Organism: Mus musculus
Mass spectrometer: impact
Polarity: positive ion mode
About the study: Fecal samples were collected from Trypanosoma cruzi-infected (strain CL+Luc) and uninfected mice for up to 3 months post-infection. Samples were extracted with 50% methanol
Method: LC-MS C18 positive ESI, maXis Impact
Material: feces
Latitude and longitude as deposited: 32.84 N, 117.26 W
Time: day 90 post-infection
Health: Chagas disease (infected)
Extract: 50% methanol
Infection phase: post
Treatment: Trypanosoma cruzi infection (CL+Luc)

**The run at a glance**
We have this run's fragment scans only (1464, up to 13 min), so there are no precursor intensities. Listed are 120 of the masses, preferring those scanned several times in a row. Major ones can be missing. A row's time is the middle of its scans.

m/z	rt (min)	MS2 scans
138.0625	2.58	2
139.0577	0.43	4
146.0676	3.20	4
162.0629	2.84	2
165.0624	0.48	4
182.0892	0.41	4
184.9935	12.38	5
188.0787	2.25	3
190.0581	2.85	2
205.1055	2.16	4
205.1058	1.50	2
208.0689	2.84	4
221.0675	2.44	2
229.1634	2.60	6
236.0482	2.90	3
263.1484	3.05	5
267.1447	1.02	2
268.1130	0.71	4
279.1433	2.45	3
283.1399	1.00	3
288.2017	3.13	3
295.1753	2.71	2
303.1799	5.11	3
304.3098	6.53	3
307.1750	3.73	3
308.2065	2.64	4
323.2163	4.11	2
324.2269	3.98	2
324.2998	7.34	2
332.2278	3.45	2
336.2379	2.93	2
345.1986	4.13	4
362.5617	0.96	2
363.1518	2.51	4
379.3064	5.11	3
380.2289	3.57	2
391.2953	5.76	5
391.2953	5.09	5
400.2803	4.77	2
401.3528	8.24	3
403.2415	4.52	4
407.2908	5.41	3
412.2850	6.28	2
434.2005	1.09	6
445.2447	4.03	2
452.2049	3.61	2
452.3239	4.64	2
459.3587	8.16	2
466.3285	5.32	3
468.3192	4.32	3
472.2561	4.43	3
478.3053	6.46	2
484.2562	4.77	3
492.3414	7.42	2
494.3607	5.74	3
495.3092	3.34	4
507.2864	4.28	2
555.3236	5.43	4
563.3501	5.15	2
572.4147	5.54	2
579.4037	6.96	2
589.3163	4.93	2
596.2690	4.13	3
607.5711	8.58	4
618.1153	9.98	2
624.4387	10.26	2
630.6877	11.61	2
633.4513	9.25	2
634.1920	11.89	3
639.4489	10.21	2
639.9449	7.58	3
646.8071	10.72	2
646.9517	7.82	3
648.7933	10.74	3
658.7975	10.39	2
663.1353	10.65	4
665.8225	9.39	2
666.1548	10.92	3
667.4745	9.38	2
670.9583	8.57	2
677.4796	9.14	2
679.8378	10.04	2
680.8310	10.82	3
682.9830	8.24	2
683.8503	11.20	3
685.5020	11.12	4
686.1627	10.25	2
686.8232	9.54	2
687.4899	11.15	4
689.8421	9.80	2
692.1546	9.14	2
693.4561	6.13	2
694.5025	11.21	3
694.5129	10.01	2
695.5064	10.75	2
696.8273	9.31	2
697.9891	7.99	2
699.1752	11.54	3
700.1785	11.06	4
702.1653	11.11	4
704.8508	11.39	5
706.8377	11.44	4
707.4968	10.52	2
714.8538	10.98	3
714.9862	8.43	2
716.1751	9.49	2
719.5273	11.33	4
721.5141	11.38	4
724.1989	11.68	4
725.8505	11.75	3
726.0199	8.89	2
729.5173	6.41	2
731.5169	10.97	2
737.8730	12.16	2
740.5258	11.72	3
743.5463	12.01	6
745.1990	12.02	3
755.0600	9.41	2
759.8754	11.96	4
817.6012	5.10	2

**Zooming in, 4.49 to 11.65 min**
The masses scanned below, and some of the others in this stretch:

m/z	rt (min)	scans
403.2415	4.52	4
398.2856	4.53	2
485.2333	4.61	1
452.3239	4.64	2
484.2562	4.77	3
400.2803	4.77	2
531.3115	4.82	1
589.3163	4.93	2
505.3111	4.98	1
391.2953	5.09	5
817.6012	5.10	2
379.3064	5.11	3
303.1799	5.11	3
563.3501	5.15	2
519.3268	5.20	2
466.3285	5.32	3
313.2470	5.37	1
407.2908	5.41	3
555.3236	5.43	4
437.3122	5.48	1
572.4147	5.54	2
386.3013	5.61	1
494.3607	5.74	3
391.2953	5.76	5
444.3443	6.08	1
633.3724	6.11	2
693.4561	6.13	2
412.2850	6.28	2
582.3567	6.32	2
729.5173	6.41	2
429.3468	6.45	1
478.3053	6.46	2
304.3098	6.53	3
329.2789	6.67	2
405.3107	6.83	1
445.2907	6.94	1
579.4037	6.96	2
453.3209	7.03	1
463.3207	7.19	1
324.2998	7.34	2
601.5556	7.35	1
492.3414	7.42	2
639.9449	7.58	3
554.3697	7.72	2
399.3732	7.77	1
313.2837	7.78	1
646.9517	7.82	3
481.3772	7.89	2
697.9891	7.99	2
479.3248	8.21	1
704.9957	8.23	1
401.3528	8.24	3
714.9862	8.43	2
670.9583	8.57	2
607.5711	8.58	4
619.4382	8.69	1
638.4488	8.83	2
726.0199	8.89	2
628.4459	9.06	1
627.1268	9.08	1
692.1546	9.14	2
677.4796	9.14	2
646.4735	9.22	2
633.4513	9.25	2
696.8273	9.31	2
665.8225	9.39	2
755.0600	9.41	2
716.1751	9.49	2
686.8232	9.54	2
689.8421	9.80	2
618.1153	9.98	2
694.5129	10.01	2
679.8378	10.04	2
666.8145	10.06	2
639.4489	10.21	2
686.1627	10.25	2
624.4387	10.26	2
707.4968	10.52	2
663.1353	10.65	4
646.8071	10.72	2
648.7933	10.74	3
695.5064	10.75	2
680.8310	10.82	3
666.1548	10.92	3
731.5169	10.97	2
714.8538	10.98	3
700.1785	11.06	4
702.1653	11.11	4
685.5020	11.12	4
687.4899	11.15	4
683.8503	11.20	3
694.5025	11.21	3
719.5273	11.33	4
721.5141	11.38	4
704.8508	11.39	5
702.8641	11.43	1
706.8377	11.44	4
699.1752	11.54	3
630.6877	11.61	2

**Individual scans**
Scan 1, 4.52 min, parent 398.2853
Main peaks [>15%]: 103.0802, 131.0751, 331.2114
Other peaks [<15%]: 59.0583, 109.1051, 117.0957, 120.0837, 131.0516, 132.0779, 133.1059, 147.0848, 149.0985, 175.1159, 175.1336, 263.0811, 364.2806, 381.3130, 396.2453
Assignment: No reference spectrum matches. Tentative formulas, best first: C21H40N3O2S+ 0.12.

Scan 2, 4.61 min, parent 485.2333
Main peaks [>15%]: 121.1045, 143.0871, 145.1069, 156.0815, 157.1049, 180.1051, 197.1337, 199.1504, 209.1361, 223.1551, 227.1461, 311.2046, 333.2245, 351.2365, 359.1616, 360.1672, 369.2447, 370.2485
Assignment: Tentative composition C24H38O8P+.

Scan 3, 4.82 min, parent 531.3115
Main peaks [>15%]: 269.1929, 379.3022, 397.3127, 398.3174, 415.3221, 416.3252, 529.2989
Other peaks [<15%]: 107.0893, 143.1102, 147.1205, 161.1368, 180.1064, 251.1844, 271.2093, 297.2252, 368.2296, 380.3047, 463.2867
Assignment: Tentative composition C27H48O8P+. A better scan would help confirm this.

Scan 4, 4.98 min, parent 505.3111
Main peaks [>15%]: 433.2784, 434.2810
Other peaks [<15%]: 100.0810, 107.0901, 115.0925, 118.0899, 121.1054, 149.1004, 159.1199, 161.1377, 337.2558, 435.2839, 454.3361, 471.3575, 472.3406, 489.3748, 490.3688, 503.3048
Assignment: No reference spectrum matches. Tentative formulas, best first: C28H45N2O4S+ 0.12.

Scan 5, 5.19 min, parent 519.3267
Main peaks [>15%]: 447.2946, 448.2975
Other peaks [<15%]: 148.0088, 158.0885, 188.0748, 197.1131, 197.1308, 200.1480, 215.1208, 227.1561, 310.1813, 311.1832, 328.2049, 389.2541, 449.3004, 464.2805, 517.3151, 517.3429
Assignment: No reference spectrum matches. Tentative formulas, best first: C29H47N2O4S+ 0.12.

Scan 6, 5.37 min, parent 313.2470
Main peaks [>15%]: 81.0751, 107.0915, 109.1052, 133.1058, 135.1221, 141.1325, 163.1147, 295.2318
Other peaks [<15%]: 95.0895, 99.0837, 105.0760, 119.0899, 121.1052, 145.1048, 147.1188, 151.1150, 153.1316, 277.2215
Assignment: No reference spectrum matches. No confident formula.

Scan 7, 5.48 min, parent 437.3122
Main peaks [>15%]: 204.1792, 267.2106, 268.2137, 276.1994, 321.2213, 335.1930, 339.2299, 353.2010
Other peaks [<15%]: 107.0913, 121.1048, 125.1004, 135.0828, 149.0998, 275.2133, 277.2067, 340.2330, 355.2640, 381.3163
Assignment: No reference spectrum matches. No confident formula.

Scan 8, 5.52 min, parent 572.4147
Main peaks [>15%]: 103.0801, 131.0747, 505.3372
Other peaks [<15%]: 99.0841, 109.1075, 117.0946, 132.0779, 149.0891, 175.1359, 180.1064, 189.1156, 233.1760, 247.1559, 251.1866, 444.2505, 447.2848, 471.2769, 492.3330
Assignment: Tentative composition C31H58NO8+. This spectrum alone may not be enough to confirm it. (p = 0.57)

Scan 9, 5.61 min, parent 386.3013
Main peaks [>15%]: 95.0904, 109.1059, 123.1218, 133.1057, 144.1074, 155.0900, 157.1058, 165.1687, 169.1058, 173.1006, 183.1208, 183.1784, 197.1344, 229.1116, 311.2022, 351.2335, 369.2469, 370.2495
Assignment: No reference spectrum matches. No confident formula.

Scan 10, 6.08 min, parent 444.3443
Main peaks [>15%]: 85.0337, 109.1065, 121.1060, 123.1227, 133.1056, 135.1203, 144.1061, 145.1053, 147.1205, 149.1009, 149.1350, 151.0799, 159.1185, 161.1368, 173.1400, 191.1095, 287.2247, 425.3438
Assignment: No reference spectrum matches. No confident formula.

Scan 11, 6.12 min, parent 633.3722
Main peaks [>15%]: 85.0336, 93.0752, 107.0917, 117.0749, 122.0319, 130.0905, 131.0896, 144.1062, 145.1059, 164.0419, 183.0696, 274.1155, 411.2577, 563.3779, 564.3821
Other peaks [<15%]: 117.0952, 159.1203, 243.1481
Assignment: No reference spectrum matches. No confident formula.

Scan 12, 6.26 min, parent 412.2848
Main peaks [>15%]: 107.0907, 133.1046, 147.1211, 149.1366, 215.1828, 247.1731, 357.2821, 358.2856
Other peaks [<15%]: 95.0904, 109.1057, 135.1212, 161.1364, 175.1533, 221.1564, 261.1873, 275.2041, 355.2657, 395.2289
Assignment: Tentative composition C26H38NO3+. This spectrum alone may not be enough to confirm it. (p = 0.55).
Peak formulas, by exact mass: 357.2821 = C24H37O2+ (loss of C2HNO); 355.2657 = C24H35O2+ (loss of C2H3NO); 275.2041 = C18H27O2+ (loss of C8H11NO); 261.1873 = C17H25O2+ (loss of C9H13NO); 247.1731 = C16H23O2+ (loss of C10H15NO); 221.1564 = C14H21O2+ (loss of C12H17NO)

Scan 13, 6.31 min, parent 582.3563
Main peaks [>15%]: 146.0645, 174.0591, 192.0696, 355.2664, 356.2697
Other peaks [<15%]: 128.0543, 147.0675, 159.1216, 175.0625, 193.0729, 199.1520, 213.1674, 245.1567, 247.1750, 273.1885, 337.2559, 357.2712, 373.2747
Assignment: Tentative composition C30H50N3O6S+. What was isolated is the M+2 isotope of that ion. (p = 0.57)

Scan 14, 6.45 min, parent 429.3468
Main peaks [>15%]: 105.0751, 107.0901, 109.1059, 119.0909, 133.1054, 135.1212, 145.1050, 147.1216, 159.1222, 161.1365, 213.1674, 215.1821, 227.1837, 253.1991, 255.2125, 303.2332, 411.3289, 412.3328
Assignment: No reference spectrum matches. No confident formula.

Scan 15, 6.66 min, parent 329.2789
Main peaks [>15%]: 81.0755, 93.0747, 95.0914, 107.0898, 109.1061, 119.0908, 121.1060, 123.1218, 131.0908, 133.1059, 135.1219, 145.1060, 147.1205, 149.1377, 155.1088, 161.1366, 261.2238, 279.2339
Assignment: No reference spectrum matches. No confident formula.

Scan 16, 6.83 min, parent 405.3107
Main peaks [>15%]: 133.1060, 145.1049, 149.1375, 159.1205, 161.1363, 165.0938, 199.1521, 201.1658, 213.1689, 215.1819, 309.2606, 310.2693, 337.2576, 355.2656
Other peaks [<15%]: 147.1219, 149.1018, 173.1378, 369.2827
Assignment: Tentative composition C27H42NaO+. This ion alone may not settle the call. Some main peaks are unassigned, so the spectrum may be mixed.

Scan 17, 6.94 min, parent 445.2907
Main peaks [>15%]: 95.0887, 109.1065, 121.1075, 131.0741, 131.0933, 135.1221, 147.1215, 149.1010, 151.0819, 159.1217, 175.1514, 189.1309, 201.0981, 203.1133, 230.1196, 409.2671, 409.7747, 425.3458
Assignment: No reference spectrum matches. No confident formula. Neutral losses: 2 H2O to 409.2671.

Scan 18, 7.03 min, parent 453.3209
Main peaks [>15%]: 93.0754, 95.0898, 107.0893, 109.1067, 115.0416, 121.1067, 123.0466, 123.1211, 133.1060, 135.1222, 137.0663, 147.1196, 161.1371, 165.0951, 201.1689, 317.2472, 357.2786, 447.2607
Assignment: Tentative composition C24H46NaO6+. A better scan would help confirm this.

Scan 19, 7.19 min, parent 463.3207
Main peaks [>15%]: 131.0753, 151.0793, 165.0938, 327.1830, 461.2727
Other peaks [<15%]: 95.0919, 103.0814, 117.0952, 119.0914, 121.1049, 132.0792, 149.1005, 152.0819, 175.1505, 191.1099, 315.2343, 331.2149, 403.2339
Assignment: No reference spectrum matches. No confident formula.

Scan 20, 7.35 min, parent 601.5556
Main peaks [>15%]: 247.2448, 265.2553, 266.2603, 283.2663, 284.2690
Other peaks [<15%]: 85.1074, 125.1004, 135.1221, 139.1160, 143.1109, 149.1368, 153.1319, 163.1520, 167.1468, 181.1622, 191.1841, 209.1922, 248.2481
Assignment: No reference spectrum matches. Tentative formulas, best first: C40H73O3+ 0.27.

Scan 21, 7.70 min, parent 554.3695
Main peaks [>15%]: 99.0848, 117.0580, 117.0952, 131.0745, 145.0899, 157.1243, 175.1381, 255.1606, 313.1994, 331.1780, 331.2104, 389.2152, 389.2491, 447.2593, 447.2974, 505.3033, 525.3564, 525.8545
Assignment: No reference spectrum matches. No confident formula.

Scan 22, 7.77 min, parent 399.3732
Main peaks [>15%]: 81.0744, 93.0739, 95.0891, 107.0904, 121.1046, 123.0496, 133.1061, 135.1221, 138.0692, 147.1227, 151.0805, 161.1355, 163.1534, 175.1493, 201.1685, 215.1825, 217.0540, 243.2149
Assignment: Tentative composition C27H47N2+. A better scan would help confirm this.

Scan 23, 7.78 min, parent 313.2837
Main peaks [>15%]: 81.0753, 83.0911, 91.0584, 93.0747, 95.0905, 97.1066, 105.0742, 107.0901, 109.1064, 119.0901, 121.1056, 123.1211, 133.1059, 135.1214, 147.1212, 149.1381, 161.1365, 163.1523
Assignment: Tentative composition C18H37N2O2+. A better scan would help confirm this. Some main peaks are unassigned, so the spectrum may be mixed.

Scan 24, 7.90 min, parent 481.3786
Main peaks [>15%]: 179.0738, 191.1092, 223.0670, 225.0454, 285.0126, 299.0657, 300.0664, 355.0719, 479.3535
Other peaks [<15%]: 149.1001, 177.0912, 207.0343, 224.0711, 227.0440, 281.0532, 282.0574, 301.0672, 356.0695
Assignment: Reads as siloxane background ion. A better scan would help confirm this. (p = 0.93)

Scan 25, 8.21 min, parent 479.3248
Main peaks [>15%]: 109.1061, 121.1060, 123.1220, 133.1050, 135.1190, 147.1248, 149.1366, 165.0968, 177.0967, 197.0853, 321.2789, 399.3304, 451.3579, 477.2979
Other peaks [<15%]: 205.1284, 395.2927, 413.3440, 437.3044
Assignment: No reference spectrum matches. No confident formula.

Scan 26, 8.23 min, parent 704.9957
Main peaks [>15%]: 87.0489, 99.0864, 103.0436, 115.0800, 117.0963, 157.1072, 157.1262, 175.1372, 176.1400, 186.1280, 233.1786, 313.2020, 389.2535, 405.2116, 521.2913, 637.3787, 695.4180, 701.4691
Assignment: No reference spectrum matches. No confident formula.

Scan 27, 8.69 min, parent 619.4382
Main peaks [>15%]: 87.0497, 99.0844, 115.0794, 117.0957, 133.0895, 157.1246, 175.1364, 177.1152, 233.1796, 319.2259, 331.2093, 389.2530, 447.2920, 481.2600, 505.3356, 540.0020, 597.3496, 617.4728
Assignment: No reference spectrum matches. No confident formula.

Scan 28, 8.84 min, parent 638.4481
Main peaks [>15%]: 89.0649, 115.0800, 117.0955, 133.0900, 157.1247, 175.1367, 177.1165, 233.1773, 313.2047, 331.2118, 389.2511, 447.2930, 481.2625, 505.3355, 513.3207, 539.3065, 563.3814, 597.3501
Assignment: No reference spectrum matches. No confident formula.

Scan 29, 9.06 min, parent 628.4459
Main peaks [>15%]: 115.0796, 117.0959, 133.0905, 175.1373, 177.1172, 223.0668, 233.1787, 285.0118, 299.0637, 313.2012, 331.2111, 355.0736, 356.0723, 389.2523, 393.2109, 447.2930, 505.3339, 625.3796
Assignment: Reads as siloxane background ion. (p = 0.95)

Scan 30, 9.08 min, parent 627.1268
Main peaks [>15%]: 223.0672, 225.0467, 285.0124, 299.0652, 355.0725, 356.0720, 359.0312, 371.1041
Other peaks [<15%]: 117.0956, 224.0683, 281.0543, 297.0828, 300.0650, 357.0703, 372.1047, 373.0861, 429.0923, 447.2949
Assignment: Reads as siloxane background ion. (p = 0.95)

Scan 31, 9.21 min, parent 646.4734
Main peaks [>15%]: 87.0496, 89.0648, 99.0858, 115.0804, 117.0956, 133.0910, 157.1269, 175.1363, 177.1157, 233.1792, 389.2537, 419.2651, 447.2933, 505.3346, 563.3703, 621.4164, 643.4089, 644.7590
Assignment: Tentative composition C31H68NO12+. This spectrum alone may not be enough to confirm it. Some main peaks are unassigned, so the spectrum may be mixed.

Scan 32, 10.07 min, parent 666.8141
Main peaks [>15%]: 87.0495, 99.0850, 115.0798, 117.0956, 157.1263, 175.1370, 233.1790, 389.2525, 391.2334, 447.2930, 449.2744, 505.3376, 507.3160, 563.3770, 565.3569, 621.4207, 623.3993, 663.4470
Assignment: Reads as inorganic or metal-containing ion. A better scan would help confirm this. (p = 0.69)

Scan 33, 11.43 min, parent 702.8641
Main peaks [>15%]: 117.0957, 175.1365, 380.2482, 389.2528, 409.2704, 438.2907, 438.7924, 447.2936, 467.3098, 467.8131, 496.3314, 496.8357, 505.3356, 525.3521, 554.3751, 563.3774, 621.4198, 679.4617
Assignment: Reads as salt cluster ion. A better scan would help confirm this. (p = 0.76)

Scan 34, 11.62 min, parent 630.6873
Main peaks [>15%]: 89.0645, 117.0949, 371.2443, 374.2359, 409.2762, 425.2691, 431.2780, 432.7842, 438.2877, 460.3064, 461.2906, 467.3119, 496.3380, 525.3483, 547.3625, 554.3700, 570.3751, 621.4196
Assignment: Reads as inorganic or metal-containing ion. A better scan would help confirm this. (p = 0.75)

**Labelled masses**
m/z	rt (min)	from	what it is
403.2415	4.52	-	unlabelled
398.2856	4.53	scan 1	unlabelled
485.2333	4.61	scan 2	tentatively C24H38O8P+
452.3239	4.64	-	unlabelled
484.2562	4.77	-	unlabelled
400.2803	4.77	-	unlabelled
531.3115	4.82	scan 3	tentatively C27H48O8P+
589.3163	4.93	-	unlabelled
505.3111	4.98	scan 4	unlabelled
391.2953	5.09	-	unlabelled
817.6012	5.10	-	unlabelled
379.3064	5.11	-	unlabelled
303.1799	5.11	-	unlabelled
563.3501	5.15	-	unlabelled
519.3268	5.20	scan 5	unlabelled
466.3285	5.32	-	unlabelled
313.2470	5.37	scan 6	unlabelled
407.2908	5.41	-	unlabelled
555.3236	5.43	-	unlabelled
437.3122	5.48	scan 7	unlabelled
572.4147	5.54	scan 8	tentatively C31H58NO8+
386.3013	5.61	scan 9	unlabelled
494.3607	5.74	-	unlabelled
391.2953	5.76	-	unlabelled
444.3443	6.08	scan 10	unlabelled
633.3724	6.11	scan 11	unlabelled
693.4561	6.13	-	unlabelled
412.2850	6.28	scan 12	tentatively C26H38NO3+
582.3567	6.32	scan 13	perhaps an isotope peak of C30H50N3O6S+
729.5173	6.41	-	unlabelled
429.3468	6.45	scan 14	unlabelled
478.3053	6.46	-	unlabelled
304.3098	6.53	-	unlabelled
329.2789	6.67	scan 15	unlabelled
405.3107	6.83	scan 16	tentatively C27H42NaO+ (the spectrum may be mixed)
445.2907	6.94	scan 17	unlabelled
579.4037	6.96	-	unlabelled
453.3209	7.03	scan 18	tentatively C24H46NaO6+
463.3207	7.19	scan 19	unlabelled
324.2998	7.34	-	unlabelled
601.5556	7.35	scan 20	unlabelled
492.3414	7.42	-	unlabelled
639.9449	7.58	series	probably an ethoxylated polymer, in a series with steps of C2H4O
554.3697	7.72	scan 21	unlabelled
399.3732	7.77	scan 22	tentatively C27H47N2+
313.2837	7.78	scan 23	tentatively C18H37N2O2+ (the spectrum may be mixed)
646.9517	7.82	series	probably an ethoxylated polymer, in a series with steps of C2H4O
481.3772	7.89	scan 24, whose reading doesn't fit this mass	unlabelled
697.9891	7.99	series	probably an ethoxylated polymer, in a series with steps of C2H4O
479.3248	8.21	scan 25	unlabelled
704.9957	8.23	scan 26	unlabelled
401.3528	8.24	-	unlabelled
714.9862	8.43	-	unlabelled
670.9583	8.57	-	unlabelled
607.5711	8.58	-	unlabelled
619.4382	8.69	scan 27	unlabelled
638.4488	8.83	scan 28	unlabelled
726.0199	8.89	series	probably an ethoxylated polymer, in a series with steps of C2H4O
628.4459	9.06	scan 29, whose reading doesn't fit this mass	unlabelled
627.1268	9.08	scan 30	probably a siloxane background ion
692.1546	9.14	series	probably an ethoxylated polymer, in a series with steps of C2H4O
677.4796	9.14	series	probably an ethoxylated polymer, in a series with steps of C2H4O
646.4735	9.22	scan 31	tentatively C31H68NO12+ (the spectrum may be mixed)
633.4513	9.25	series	probably an ethoxylated polymer, in a series with steps of C2H4O
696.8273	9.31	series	probably an ethoxylated polymer, in a series with steps of C2H4O
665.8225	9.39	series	probably an ethoxylated polymer, in a series with steps of C2H4O
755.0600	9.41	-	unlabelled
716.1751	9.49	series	probably an ethoxylated polymer, in a series with steps of C2H4O
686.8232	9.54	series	probably an ethoxylated polymer, in a series with steps of C2H4O
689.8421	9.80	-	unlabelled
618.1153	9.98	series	probably an ethoxylated polymer, in a series with steps of C2H4O
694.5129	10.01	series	probably an ethoxylated polymer, in a series with steps of C2H4O
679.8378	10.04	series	probably an ethoxylated polymer, in a series with steps of C2H4O
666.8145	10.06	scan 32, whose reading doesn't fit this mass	probably an ethoxylated polymer, in a series with steps of C2H4O
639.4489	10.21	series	probably an ethoxylated polymer, in a series with steps of C2H4O
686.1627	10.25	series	probably an ethoxylated polymer, in a series with steps of C2H4O
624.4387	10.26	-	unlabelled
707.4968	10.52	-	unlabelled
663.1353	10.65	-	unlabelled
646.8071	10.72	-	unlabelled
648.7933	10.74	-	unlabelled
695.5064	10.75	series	probably an ethoxylated polymer, in a series with steps of C2H4O
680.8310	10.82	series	probably an ethoxylated polymer, in a series with steps of C2H4O
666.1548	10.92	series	probably an ethoxylated polymer, in a series with steps of C2H4O
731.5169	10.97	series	probably an ethoxylated polymer, in a series with steps of C2H4O
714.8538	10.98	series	probably an ethoxylated polymer, in a series with steps of C2H4O
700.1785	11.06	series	probably an ethoxylated polymer, in a series with steps of C2H4O
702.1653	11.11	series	probably an ethoxylated polymer, in a series with steps of C2H4O
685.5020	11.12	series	probably an ethoxylated polymer, in a series with steps of C2H4O
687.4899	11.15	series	probably an ethoxylated polymer, in a series with steps of C2H4O
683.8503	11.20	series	probably an ethoxylated polymer, in a series with steps of C2H4O
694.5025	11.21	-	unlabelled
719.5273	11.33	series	probably an ethoxylated polymer, in a series with steps of C2H4O
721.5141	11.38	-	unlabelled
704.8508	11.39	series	probably an ethoxylated polymer, in a series with steps of C2H4O
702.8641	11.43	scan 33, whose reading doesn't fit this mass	unlabelled
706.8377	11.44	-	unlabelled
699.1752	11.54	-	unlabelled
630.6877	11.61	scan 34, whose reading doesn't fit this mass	unlabelled